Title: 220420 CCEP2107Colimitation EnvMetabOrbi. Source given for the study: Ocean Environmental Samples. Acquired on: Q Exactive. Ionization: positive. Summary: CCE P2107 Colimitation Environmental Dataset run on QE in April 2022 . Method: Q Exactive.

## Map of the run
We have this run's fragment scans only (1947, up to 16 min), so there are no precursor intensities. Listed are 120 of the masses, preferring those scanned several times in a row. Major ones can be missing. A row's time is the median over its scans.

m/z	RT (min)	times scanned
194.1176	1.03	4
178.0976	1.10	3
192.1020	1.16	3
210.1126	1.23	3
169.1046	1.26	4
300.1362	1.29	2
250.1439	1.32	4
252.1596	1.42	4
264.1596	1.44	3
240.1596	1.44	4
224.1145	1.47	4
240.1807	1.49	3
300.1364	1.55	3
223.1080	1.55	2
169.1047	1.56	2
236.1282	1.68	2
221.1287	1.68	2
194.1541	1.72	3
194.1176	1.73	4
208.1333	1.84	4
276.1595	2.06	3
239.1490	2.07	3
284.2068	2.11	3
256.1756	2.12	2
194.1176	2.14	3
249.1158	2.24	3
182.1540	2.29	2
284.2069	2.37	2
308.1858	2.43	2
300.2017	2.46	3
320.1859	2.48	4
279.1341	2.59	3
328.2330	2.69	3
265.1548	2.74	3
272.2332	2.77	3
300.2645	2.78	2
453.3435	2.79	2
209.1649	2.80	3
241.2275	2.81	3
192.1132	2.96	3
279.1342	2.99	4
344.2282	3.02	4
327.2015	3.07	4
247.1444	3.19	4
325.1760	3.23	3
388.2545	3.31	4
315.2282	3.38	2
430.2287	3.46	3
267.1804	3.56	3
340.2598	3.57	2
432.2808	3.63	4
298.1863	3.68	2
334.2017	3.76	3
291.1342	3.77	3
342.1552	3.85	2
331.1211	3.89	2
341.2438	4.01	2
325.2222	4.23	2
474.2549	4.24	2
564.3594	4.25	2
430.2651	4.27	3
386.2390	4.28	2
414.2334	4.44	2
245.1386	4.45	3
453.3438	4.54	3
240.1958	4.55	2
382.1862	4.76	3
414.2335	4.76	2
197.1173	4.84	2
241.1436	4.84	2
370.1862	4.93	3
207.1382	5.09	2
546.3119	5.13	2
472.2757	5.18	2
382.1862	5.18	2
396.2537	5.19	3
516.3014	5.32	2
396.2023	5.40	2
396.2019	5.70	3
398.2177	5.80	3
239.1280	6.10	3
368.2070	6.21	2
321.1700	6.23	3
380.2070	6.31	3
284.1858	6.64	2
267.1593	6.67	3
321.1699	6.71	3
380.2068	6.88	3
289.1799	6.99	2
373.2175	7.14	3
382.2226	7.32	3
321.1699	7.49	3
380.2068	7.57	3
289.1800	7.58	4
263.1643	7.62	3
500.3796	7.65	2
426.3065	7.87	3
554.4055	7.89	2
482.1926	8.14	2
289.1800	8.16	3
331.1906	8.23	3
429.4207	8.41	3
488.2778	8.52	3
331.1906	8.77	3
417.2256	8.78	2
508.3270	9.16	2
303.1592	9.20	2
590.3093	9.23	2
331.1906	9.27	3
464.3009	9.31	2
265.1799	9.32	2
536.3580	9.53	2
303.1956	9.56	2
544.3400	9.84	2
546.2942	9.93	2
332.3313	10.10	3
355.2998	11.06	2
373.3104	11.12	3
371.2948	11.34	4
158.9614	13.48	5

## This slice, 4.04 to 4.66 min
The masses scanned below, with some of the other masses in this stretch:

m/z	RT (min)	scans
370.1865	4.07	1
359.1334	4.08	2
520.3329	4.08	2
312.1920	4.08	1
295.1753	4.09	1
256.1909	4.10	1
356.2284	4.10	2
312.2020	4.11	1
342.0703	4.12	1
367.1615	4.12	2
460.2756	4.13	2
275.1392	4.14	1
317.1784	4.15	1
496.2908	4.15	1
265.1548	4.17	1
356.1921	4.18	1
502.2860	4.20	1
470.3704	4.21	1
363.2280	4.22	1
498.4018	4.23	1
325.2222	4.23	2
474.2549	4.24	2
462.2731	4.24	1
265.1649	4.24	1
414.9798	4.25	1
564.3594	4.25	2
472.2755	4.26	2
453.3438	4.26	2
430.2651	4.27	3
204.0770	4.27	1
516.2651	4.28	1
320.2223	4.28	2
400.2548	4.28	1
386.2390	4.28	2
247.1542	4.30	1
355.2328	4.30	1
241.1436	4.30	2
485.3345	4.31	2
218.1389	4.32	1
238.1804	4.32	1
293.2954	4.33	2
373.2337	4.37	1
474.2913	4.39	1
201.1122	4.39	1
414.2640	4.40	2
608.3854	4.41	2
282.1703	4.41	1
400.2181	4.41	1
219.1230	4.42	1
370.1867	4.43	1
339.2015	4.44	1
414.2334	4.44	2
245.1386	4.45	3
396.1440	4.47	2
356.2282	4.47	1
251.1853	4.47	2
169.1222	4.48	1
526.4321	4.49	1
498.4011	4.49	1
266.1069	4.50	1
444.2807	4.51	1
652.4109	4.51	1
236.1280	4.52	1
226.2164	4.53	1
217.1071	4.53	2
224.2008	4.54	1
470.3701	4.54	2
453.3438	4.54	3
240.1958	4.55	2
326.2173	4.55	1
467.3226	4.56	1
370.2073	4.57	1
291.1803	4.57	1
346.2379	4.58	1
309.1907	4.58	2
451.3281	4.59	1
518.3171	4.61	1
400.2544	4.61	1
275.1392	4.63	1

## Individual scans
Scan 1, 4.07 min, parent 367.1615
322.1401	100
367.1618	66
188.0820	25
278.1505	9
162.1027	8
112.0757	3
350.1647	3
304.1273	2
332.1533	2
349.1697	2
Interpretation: Tentative composition C16H23N4O6+.
Peak assignments: 367.1618 C16H23N4O6+ (precursor); 322.1401 C15H20N3O5+ (CH3NO lost); 278.1505 C14H20N3O3+ (C2H3NO3 lost); 188.0820 C10H10N3O+ (C6H13NO5 lost); 162.1027 C9H12N3+

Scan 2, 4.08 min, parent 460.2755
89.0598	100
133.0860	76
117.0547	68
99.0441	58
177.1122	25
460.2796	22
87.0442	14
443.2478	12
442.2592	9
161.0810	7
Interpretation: Likely formula C19H38O11 ([M+NH4]+, ion C19H42NO11+).
Peak assignments: 460.2796 C19H42NO11+ (precursor); 177.1122 C8H17O4+; 161.0810 C7H13O4+; 133.0860 C6H13O3+; 117.0547 C5H9O3+; 99.0441 C5H7O2+; 89.0598 C4H9O2+; 87.0442 C4H7O2+

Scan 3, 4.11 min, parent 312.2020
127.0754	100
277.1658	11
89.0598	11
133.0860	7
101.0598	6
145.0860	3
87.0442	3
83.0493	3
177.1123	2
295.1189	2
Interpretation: Likely formula C13H26O7 ([M+NH4]+, ion C13H30NO7+).
Peak assignments: 277.1658 C13H25O6+ (H2O + NH3 lost); 133.0860 C6H13O3+ (C7H17NO4 lost); 127.0754 C7H11O2+; 101.0598 C5H9O2+; 89.0598 C4H9O2+

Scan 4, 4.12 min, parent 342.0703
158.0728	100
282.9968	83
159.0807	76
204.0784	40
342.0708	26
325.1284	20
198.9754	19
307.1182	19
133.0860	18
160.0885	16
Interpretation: Tentative composition C15H21BrNO3+.
Peak assignments: 342.0708 C15H21BrNO3+ (precursor); 282.9968 C12H12BrO3+ (C3H9N lost); 204.0784 C12H12O3+•; 198.9754 C8H8BrO+ (C7H13NO2 lost); 160.0885 C11H12O+•; 159.0807 C11H11O+ (C4H10BrNO2 lost); 158.0728 C11H10O+•

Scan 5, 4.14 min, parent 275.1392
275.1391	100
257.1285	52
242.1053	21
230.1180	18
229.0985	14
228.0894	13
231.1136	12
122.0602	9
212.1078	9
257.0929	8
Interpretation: Ion formula C15H19N2O3+; adduct and structure open.
Peak assignments: 275.1391 C15H19N2O3+ (precursor); 257.1285 C15H17N2O2+ (H2O lost); 242.1053 C14H14N2O2+•; 231.1136 C13H15N2O2+ (C2H4O lost); 230.1180 C14H16NO2+ (CH3NO lost); 228.0894 C13H12N2O2+•; 212.1078 C14H14NO+ (CH5NO2 lost); 122.0602 C7H8NO+ (C8H11NO2 lost)

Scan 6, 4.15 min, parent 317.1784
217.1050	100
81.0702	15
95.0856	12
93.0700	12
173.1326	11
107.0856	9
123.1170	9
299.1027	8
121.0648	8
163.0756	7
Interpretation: Low-mass fragments fit 173.1326 C13H17+, 123.1170 C9H15+, 107.0856 C8H11+, 95.0856 C7H11+, 93.0700 C7H9+, 81.0702 C6H9+. Tentative formulas, best first: C16H29O4S+, score 0.40. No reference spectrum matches.

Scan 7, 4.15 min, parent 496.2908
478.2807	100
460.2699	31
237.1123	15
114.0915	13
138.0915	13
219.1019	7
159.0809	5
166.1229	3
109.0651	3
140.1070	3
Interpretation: Ion formula C26H42NO8+; adduct and structure open.
Peak assignments: 478.2807 C26H40NO7+ (H2O lost); 460.2699 C26H38NO6+ (2 H2O lost); 237.1123 C13H17O4+; 219.1019 C13H15O3+; 159.0809 C11H11O+; 138.0915 C8H12NO+; 114.0915 C6H12NO+

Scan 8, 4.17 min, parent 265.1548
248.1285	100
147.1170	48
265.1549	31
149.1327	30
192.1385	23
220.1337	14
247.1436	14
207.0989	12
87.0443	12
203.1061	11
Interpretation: Ion formula C14H21N2O3+; adduct and structure open.
Peak assignments: 265.1549 C14H21N2O3+ (precursor); 248.1285 C14H18NO3+ (NH3 lost); 247.1436 C14H19N2O2+ (H2O lost); 220.1337 C13H18NO2+ (CH3NO lost); 203.1061 C13H15O2+ (CH6N2O lost); 192.1385 C12H18NO+ (C2H3NO2 lost); 149.1327 C11H17+ (C3H4N2O3 lost); 147.1170 C11H15+ (C3H6N2O3 lost); 87.0443 C4H7O2+ (C10H14N2O lost)

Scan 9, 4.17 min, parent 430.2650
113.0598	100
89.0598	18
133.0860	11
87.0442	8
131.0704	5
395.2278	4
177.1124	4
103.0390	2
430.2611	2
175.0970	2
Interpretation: Likely formula C18H36O10 ([M+NH4]+, ion C18H40NO10+).
Peak assignments: 430.2611 C18H40NO10+ (precursor); 395.2278 C18H35O9+ (H2O + NH3 lost); 133.0860 C6H13O3+; 131.0704 C6H11O3+; 113.0598 C6H9O2+; 89.0598 C4H9O2+; 87.0442 C4H7O2+

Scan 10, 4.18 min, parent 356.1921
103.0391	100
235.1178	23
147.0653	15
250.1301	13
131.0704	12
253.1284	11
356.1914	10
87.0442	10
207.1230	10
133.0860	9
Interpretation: Likely formula C14H26O9 ([M+NH4]+, ion C14H30NO9+).
Peak assignments: 356.1914 C14H30NO9+ (precursor); 253.1284 C10H21O7+ (C4H9NO2 lost); 235.1178 C10H19O6+ (C4H11NO3 lost); 207.1230 C9H19O5+ (C5H11NO4 lost); 147.0653 C6H11O4+; 133.0860 C6H13O3+; 131.0704 C6H11O3+; 103.0391 C4H7O3+; 87.0442 C4H7O2+

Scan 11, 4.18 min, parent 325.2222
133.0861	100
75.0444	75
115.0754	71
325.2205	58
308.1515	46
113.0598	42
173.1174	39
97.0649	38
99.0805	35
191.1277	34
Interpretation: Likely formula C15H32O7 ([M+H]+, ion C15H33O7+).
Peak assignments: 325.2205 C15H33O7+ (precursor); 191.1277 C9H19O4+ (C6H14O3 lost); 173.1174 C9H17O3+; 133.0861 C6H13O3+ (C9H20O4 lost); 115.0754 C6H11O2+; 113.0598 C6H9O2+; 99.0805 C6H11O+; 97.0649 C6H9O+; 75.0444 C3H7O2+

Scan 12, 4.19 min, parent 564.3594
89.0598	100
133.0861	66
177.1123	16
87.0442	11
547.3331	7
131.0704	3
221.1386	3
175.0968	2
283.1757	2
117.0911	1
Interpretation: Neutral formula C24H50O13 ([M+NH4]+); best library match dodecaethylene glycol, SMILES OCCOCCOCCOCCOCCOCCOCCOCCOCCOCCOCCOCCO.
Peak assignments: 547.3331 C24H51O13+ (NH3 lost); 221.1386 C10H21O5+ (*CCOCCOCCOCCOCCO); 177.1123 C8H17O4+ (*CCOCCOCCOCCO); 175.0968 C8H15O4+; 133.0861 C6H13O3+ (*CCOCCOCCO); 131.0704 C6H11O3+; 117.0911 C6H13O2+; 89.0598 C4H9O2+ (*CCOCCO); 87.0442 C4H7O2+

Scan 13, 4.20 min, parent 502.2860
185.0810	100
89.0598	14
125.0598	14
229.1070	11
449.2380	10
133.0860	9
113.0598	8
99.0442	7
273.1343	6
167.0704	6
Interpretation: Tentative composition C21H44NO12+.
Peak assignments: 449.2380 C21H37O10+ (2 H2O + NH3 lost); 273.1343 C13H21O6+; 229.1070 C11H17O5+; 185.0810 C9H13O4+; 167.0704 C9H11O3+; 133.0860 C6H13O3+; 125.0598 C7H9O2+; 113.0598 C6H9O2+; 99.0442 C5H7O2+; 89.0598 C4H9O2+
Ranked candidates for C21H40O12 [M+NH4]+: COCC(OC)C(OC1OC(COC)C(OC)C(OC)C1OC)C(OC)C(OC)C(=O)OC (15%); COCC1OC(OCC(OC)C(OC)C(OC)C(OC)C(=O)OC)C(OC)C(OC)C1OC (4%); COCC(OC)C(OC)C(OC1(OC)COC(COC)C(OC)C1OC)C(OC)C(=O)OC (4%); none of these (77%)

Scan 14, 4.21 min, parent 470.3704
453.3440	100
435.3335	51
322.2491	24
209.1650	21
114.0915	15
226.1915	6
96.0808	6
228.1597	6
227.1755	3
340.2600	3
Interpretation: Tentatively O=C1CCCCCNC(=O)CCCCCNC(=O)CCCCCNC(=O)CCCCCN1 (C24H44N4O4, [M+NH4]+).
Peak assignments: 453.3440 C24H45N4O4+ (NH3 lost); 435.3335 C24H43N4O3+ (H2O + NH3 lost); 322.2491 C18H32N3O2+ (C6H16N2O2 lost); 228.1597 C12H22NO3+; 226.1915 C12H24N3O+; 209.1650 C12H21N2O+; 114.0915 C6H12NO+; 96.0808 C6H10N+
Ranked candidates for C24H44N4O4 [M+NH4]+: O=C1CCCCCNC(=O)CCCCCNC(=O)CCCCCNC(=O)CCCCCN1 (63%); none of these (37%)

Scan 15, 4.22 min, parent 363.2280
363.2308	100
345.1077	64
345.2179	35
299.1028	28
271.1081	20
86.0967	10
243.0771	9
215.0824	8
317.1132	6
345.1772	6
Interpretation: Precursor loses H2O to 345.2179. Low-mass fragments fit 86.0967 C5H12N+. Often a marker: 86.0967 (leucine or isoleucine immonium); isomers are possible. No formula scored well. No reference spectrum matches.

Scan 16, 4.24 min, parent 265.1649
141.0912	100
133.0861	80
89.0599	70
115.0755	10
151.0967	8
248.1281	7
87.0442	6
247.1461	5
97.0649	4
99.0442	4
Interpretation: Ion formula C12H25O6+; adduct and structure open.
Peak assignments: 151.0967 C6H15O4+ (C6H10O2 lost); 141.0912 C8H13O2+; 133.0861 C6H13O3+ (C6H12O3 lost); 115.0755 C6H11O2+ (C6H14O4 lost); 97.0649 C6H9O+; 89.0599 C4H9O2+ (C8H16O4 lost); 87.0442 C4H7O2+ (C8H18O4 lost)

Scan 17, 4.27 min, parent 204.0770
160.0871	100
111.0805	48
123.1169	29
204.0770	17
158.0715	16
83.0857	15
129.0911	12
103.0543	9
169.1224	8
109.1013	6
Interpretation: Tentative composition C10H10N3O2+. The call may need more than this one scan.
Peak assignments: 204.0770 C10H10N3O2+ (precursor); 160.0871 C9H10N3+ (CO2 lost); 158.0715 C9H8N3+ (CH2O2 lost); 103.0543 C8H7+ (C2H3N3O2 lost)

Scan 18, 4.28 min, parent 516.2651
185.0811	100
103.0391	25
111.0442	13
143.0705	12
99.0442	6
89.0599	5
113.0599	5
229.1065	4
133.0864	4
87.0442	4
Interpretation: Tentative formulas, best first: C21H42NO13+, score 0.74. The first would be C21H38O13 as [M+NH4]+. Assuming C21H42NO13+: fragment formulas: 229.1065 C11H17O5+, 185.0811 C9H13O4+, 143.0705 C7H11O3+, 133.0864 C6H13O3+, 113.0599 C6H9O2+, 111.0442 C6H7O2+, 103.0391 C4H7O3+, 99.0442 C5H7O2+, 89.0599 C4H9O2+, 87.0442 C4H7O2+. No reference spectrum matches.

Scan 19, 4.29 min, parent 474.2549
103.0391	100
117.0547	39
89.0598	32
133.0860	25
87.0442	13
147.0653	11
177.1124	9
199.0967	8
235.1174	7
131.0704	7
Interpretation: Likely formula C19H36O12 ([M+NH4]+, ion C19H40NO12+).
Peak assignments: 235.1174 C10H19O6+; 199.0967 C10H15O4+; 177.1124 C8H17O4+; 147.0653 C6H11O4+; 133.0860 C6H13O3+; 131.0704 C6H11O3+; 117.0547 C5H9O3+; 103.0391 C4H7O3+; 89.0598 C4H9O2+; 87.0442 C4H7O2+
Ranked candidates for C19H36O12 [M+NH4]+: COC(=O)COCCOCCOCCOCCOCCOCCOCCOCC(=O)O (46%); none of these (54%)

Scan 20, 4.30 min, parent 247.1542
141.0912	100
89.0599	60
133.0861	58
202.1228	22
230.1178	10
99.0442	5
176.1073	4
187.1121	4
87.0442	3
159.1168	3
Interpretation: Tentative composition C12H23O5+.
Peak assignments: 141.0912 C8H13O2+ (C4H10O3 lost); 133.0861 C6H13O3+ (C6H10O2 lost); 99.0442 C5H7O2+ (C7H16O3 lost); 89.0599 C4H9O2+ (C8H14O3 lost)
Ranked candidates for C12H26O7 [M+H-2H2O]+: Hexaethylene glycol, OCCOCCOCCOCCOCCOCCO (24%); none of these (76%)

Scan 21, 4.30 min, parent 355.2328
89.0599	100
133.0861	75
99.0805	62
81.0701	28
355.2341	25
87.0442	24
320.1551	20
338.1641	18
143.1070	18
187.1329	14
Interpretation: Likely formula C16H34O8 ([M+H]+, ion C16H35O8+).
Peak assignments: 355.2341 C16H35O8+ (precursor); 187.1329 C10H19O3+; 143.1070 C8H15O2+; 133.0861 C6H13O3+; 99.0805 C6H11O+; 89.0599 C4H9O2+; 87.0442 C4H7O2+; 81.0701 C6H9+

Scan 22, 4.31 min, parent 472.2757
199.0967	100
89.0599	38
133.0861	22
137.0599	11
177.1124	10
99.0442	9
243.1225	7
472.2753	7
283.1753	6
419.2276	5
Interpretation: Likely formula C20H38O11 ([M+NH4]+, ion C20H42NO11+).
Peak assignments: 472.2753 C20H42NO11+ (precursor); 419.2276 C20H35O9+ (2 H2O + NH3 lost); 283.1753 C12H27O7+ (C8H15NO4 lost); 243.1225 C12H19O5+; 199.0967 C10H15O4+; 177.1124 C8H17O4+; 137.0599 C8H9O2+; 133.0861 C6H13O3+; 99.0442 C5H7O2+; 89.0599 C4H9O2+

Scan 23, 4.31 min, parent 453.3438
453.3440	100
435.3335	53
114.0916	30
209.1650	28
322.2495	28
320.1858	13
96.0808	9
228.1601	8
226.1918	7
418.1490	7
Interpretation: Elutes with scan 14, and together they fit one molecule, C24H44N4O4, as [M+NH4]+ there and [M+H]+ here. The ion is then C24H45N4O4+.
Peak assignments: 453.3440 C24H45N4O4+ (precursor); 435.3335 C24H43N4O3+ (H2O lost); 322.2495 C18H32N3O2+ (C6H13NO2 lost); 228.1601 C12H22NO3+; 226.1918 C12H24N3O+; 209.1650 C12H21N2O+; 114.0916 C6H12NO+; 96.0808 C6H10N+

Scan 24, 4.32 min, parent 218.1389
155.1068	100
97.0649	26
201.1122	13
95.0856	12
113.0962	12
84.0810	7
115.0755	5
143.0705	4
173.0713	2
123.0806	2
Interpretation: Ion formula C10H20NO4+; adduct and structure open.
Peak assignments: 201.1122 C10H17O4+ (NH3 lost); 155.1068 C9H15O2+ (CH5NO2 lost); 115.0755 C6H11O2+ (C4H9NO2 lost); 113.0962 C7H13O+ (C3H7NO3 lost); 97.0649 C6H9O+ (C4H11NO3 lost); 95.0856 C7H11+ (C3H9NO4 lost)

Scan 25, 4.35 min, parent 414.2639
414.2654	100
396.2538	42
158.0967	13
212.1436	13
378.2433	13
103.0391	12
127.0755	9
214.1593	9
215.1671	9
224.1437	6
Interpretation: Ion formula C25H36NO4+; adduct and structure open.
Peak assignments: 414.2654 C25H36NO4+ (precursor); 396.2538 C25H34NO3+ (H2O lost); 378.2433 C25H32NO2+ (2 H2O lost); 224.1437 C16H18N+ (C9H18O4 lost); 215.1671 C15H21N+•; 214.1593 C15H20N+; 212.1436 C15H18N+; 158.0967 C11H12N+; 127.0755 C7H11O2+; 103.0391 C4H7O3+

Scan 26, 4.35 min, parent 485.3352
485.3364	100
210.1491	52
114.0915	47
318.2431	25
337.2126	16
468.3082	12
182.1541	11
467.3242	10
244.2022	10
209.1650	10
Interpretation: Likely formula C24H44N4O6 ([M+H]+, ion C24H45N4O6+).
Peak assignments: 485.3364 C24H45N4O6+ (precursor); 468.3082 C24H42N3O6+ (NH3 lost); 467.3242 C24H43N4O5+ (H2O lost); 337.2126 C18H29N2O4+ (C6H16N2O2 lost); 318.2431 C20H32NO2+ (C4H13N3O4 lost); 244.2022 C12H26N3O2+; 210.1491 C12H20NO2+; 209.1650 C12H21N2O+; 182.1541 C11H20NO+; 114.0915 C6H12NO+

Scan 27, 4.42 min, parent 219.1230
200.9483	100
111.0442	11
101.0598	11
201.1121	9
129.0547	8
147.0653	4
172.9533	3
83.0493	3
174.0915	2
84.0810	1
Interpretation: Likely formula C10H18O5 ([M+H]+, ion C10H19O5+). Some main peaks are unassigned, so the spectrum may be mixed.

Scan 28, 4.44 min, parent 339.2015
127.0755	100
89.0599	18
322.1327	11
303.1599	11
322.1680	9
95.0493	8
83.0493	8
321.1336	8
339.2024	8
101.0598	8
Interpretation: Tentative composition C15H31O8+.
Peak assignments: 339.2024 C15H31O8+ (precursor); 127.0755 C7H11O2+; 101.0598 C5H9O2+; 95.0493 C6H7O+; 89.0599 C4H9O2+; 83.0493 C5H7O+
Ranked candidates for C15H30O8 [M+H]+: CC1(C)OC(COCCOCCO)C(COCCOCCO)O1 (37%); none of these (63%)

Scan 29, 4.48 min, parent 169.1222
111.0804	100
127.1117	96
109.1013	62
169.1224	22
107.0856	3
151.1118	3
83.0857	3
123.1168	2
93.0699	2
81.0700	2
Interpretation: Ion formula C10H17O2+; adduct and structure open.
Peak assignments: 169.1224 C10H17O2+ (precursor); 127.1117 C8H15O+ (C2H2O lost); 111.0804 C7H11O+ (C3H6O lost); 109.1013 C8H13+ (C2H4O2 lost)

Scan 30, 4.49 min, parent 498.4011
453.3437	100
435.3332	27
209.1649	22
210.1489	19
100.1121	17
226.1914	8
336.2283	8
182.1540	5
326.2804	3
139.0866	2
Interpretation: Tentative composition C25H56NO8+. The call may need more than this one scan.
Peak assignments: 453.3437 C23H49O8+ (C2H7N lost); 435.3332 C23H47O7+; 210.1489 C12H20NO2+; 182.1540 C11H20NO+
Ranked candidates for C25H52O8 [M+NH4]+: CCCCCCCCCCCOCCOCCOCCOCCOCCOCCOCCO (35%); none of these (65%)

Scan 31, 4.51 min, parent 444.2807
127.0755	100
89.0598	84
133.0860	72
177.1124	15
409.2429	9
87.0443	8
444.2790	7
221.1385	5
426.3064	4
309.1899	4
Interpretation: Likely formula C19H38O10 ([M+NH4]+, ion C19H42NO10+).
Peak assignments: 444.2790 C19H42NO10+ (precursor); 409.2429 C19H37O9+ (H2O + NH3 lost); 221.1385 C10H21O5+; 177.1124 C8H17O4+; 133.0860 C6H13O3+; 127.0755 C7H11O2+; 89.0598 C4H9O2+; 87.0443 C4H7O2+

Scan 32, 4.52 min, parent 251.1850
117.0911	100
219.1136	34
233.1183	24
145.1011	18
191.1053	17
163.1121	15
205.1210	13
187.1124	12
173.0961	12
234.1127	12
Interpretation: Likely formula C12H26O5 ([M+H]+, ion C12H27O5+).

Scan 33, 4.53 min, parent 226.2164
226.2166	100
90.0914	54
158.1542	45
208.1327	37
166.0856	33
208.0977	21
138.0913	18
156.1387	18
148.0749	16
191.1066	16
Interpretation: Ion formula C14H28NO+; adduct and structure open. This scan alone may not settle the call.

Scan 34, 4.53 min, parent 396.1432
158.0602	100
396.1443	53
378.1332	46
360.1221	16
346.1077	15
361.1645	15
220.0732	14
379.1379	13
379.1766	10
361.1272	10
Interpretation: Likely formula C22H21NO6 ([M+H]+, ion C22H22NO6+).
Peak assignments: 396.1443 C22H22NO6+ (precursor); 378.1332 C22H20NO5+ (H2O lost); 346.1077 C21H16NO4+; 220.0732 C12H12O4+•; 158.0602 C10H8NO+

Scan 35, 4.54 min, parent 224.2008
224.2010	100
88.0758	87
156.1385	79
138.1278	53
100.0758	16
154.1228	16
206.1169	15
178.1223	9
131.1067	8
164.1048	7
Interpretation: Likely formula C14H25NO ([M+H]+, ion C14H26NO+).
Peak assignments: 224.2010 C14H26NO+ (precursor); 156.1385 C9H18NO+ (C5H8 lost); 154.1228 C9H16NO+ (C5H10 lost); 138.1278 C9H16N+ (C5H10O lost); 100.0758 C5H10NO+ (C9H16 lost); 88.0758 C4H10NO+ (C10H16 lost)

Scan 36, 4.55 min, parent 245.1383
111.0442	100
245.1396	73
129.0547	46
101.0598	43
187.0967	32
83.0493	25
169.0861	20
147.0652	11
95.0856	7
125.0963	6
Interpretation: Ion formula C12H21O5+; adduct and structure open.
Peak assignments: 245.1396 C12H21O5+ (precursor); 187.0967 C9H15O4+ (C3H6O lost); 169.0861 C9H13O3+ (C3H8O2 lost); 147.0652 C6H11O4+ (C6H10O lost); 129.0547 C6H9O3+ (C6H12O2 lost); 125.0963 C8H13O+ (C4H8O4 lost); 111.0442 C6H7O2+ (C6H14O3 lost); 101.0598 C5H9O2+ (C7H12O3 lost); 95.0856 C7H11+ (C5H10O5 lost); 83.0493 C5H7O+ (C7H14O4 lost)

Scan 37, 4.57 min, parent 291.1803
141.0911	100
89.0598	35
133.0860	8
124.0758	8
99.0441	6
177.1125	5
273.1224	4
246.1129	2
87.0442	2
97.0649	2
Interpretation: Likely formula C14H26O6 ([M+H]+, ion C14H27O6+).
Peak assignments: 177.1125 C8H17O4+ (C6H10O2 lost); 141.0911 C8H13O2+ (C6H14O4 lost); 133.0860 C6H13O3+ (C8H14O3 lost); 99.0441 C5H7O2+ (C9H20O4 lost); 89.0598 C4H9O2+

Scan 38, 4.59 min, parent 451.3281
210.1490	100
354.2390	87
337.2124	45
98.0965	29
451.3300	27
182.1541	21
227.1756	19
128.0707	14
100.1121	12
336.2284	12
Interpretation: Likely formula C24H42N4O4 ([M+H]+, ion C24H43N4O4+).
Peak assignments: 451.3300 C24H43N4O4+ (precursor); 354.2390 C18H32N3O4+ (C6H11N lost); 337.2124 C18H29N2O4+ (C6H14N2 lost); 336.2284 C18H30N3O3+ (C6H13NO lost); 227.1756 C12H23N2O2+; 210.1490 C12H20NO2+; 182.1541 C11H20NO+; 128.0707 C6H10NO2+; 100.1121 C6H14N+; 98.0965 C6H12N+
Ranked candidates for C24H42N4O4 [M+H]+: O=C1CCCCC(=O)NCCCCCCNC(=O)CCCCC(=O)NCCCCC=CN1 (in silico) (15%); none of these (85%)

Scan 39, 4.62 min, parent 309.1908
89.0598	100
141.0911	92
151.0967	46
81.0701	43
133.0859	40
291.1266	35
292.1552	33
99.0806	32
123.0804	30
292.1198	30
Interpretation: Likely formula C14H28O7 ([M+H]+, ion C14H29O7+). This scan alone may not settle the call.
Peak assignments: 151.0967 C6H15O4+ (C8H14O3 lost); 141.0911 C8H13O2+; 133.0859 C6H13O3+ (C8H16O4 lost); 123.0804 C8H11O+; 99.0806 C6H11O+; 89.0598 C4H9O2+; 81.0701 C6H9+

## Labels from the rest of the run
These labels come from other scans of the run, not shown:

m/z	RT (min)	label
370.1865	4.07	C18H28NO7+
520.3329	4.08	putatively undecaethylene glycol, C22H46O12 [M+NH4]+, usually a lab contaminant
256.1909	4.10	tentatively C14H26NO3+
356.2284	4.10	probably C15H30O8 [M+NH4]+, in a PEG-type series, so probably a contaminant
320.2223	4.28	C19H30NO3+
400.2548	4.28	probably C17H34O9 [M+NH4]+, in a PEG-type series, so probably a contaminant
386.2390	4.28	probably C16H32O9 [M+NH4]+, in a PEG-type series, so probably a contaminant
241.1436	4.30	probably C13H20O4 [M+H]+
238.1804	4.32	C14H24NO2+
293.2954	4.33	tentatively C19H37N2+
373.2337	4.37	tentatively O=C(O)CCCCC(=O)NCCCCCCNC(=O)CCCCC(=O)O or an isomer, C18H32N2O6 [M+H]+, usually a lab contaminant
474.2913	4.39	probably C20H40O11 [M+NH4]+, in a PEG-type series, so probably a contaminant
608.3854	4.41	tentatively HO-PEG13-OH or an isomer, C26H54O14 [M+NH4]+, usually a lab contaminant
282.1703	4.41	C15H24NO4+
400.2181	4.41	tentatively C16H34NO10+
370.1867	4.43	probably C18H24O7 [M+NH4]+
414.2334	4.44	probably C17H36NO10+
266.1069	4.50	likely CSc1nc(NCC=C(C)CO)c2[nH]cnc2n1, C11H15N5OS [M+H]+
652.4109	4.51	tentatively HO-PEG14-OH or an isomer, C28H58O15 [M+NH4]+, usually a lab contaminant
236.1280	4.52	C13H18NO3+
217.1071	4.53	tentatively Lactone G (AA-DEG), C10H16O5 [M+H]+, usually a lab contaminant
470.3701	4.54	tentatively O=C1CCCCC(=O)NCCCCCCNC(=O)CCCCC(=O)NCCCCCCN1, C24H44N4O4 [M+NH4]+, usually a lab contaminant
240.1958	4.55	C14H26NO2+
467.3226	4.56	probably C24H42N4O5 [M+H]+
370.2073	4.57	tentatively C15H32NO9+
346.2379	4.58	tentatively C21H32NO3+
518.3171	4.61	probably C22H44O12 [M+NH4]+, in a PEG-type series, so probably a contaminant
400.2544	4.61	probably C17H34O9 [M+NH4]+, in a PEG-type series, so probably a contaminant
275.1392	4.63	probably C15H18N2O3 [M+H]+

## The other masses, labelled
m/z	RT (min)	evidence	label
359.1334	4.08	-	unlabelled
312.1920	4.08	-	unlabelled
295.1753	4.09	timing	probably [M+H]+ of the molecule that gives 312.2020 (C13H26O7), in a PEG-type series, so probably a contaminant
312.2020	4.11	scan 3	probably C13H26O7 [M+NH4]+, in a PEG-type series, so probably a contaminant
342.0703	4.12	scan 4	tentatively C15H21BrNO3+
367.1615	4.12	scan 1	tentatively C16H23N4O6+
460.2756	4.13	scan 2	probably C19H38O11 [M+NH4]+
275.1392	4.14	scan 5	C15H19N2O3+
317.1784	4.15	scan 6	unlabelled
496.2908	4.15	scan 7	C26H42NO8+
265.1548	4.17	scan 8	C14H21N2O3+
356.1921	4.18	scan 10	probably C14H26O9 [M+NH4]+
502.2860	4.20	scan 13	tentatively C21H44NO12+
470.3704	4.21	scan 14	tentatively O=C1CCCCCNC(=O)CCCCCNC(=O)CCCCCNC(=O)CCCCCN1, C24H44N4O4 [M+NH4]+, usually a lab contaminant
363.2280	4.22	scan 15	unlabelled
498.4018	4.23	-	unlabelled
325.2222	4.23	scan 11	probably C15H32O7 [M+H]+
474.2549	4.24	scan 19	probably C19H36O12 [M+NH4]+
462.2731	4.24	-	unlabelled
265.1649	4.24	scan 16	C12H25O6+
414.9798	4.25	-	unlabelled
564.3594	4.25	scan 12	putatively dodecaethylene glycol, C24H50O13 [M+NH4]+, usually a lab contaminant
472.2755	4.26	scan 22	probably C20H38O11 [M+NH4]+
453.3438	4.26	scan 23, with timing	probably [M+H]+ of the molecule that gives 470.3704 (tentatively O=C1CCCCCNC(=O)CCCCCNC(=O)CCCCCNC(=O)CCCCCN1), usually a lab contaminant
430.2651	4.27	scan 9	probably C18H36O10 [M+NH4]+, in a PEG-type series, so probably a contaminant
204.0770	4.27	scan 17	tentatively C10H10N3O2+
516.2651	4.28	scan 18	unlabelled
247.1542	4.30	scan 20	tentatively C12H23O5+
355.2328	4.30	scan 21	probably C16H34O8 [M+H]+
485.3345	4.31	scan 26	probably C24H44N4O6 [M+H]+
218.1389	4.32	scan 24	C10H20NO4+
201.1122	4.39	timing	probably [M+H-H2O]+ of the molecule that gives 219.1230 (C10H18O5)
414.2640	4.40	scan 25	C25H36NO4+
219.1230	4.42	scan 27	probably C10H18O5 [M+H]+ (the spectrum may be mixed)
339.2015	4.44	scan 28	tentatively C15H31O8+
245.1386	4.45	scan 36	C12H21O5+
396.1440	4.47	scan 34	probably C22H21NO6 [M+H]+
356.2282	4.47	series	likely a PEG-type polymer or detergent, one of a series with steps of C2H4O
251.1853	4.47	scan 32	probably C12H26O5 [M+H]+
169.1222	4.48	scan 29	C10H17O2+
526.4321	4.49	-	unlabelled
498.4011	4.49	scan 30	tentatively C25H56NO8+
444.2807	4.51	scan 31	probably C19H38O10 [M+NH4]+, in a PEG-type series, so probably a contaminant
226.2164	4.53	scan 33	probably C14H28NO+
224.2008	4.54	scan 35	probably C14H25NO [M+H]+
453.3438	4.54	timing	probably [M+H]+ of the molecule that gives 470.3701 (tentatively O=C1CCCCC(=O)NCCCCCCNC(=O)CCCCC(=O)NCCCCCCN1), usually a lab contaminant
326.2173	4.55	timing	probably [M+NH4]+ of the molecule that gives 309.1907 (C14H28O7)
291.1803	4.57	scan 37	probably C14H26O6 [M+H]+
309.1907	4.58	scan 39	probably C14H28O7 [M+H]+
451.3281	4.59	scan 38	probably C24H42N4O4 [M+H]+

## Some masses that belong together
- At 4.11 min, 2 masses probably come from one molecule, C13H26O7, in a PEG-type series, so probably a contaminant: 312.2020 [M+NH4]+ and 295.1753 [M+H]+.
- At 4.21 min, 2 masses probably come from one molecule, tentatively O=C1CCCCCNC(=O)CCCCCNC(=O)CCCCCNC(=O)CCCCCN1 (C24H44N4O4), usually a lab contaminant: 470.3704 [M+NH4]+ and 453.3438 [M+H]+.
- At 4.42 min, 2 masses probably come from one molecule, C10H18O5: 219.1230 [M+H]+ and 201.1122 [M+H-H2O]+.
- At 4.54 min, 2 masses probably come from one molecule, tentatively O=C1CCCCC(=O)NCCCCCCNC(=O)CCCCC(=O)NCCCCCCN1 (C24H44N4O4), usually a lab contaminant: 470.3701 [M+NH4]+ and 453.3438 [M+H]+.
- At 4.58 min, 2 masses probably come from one molecule, C14H28O7: 309.1907 [M+H]+ and 326.2173 [M+NH4]+.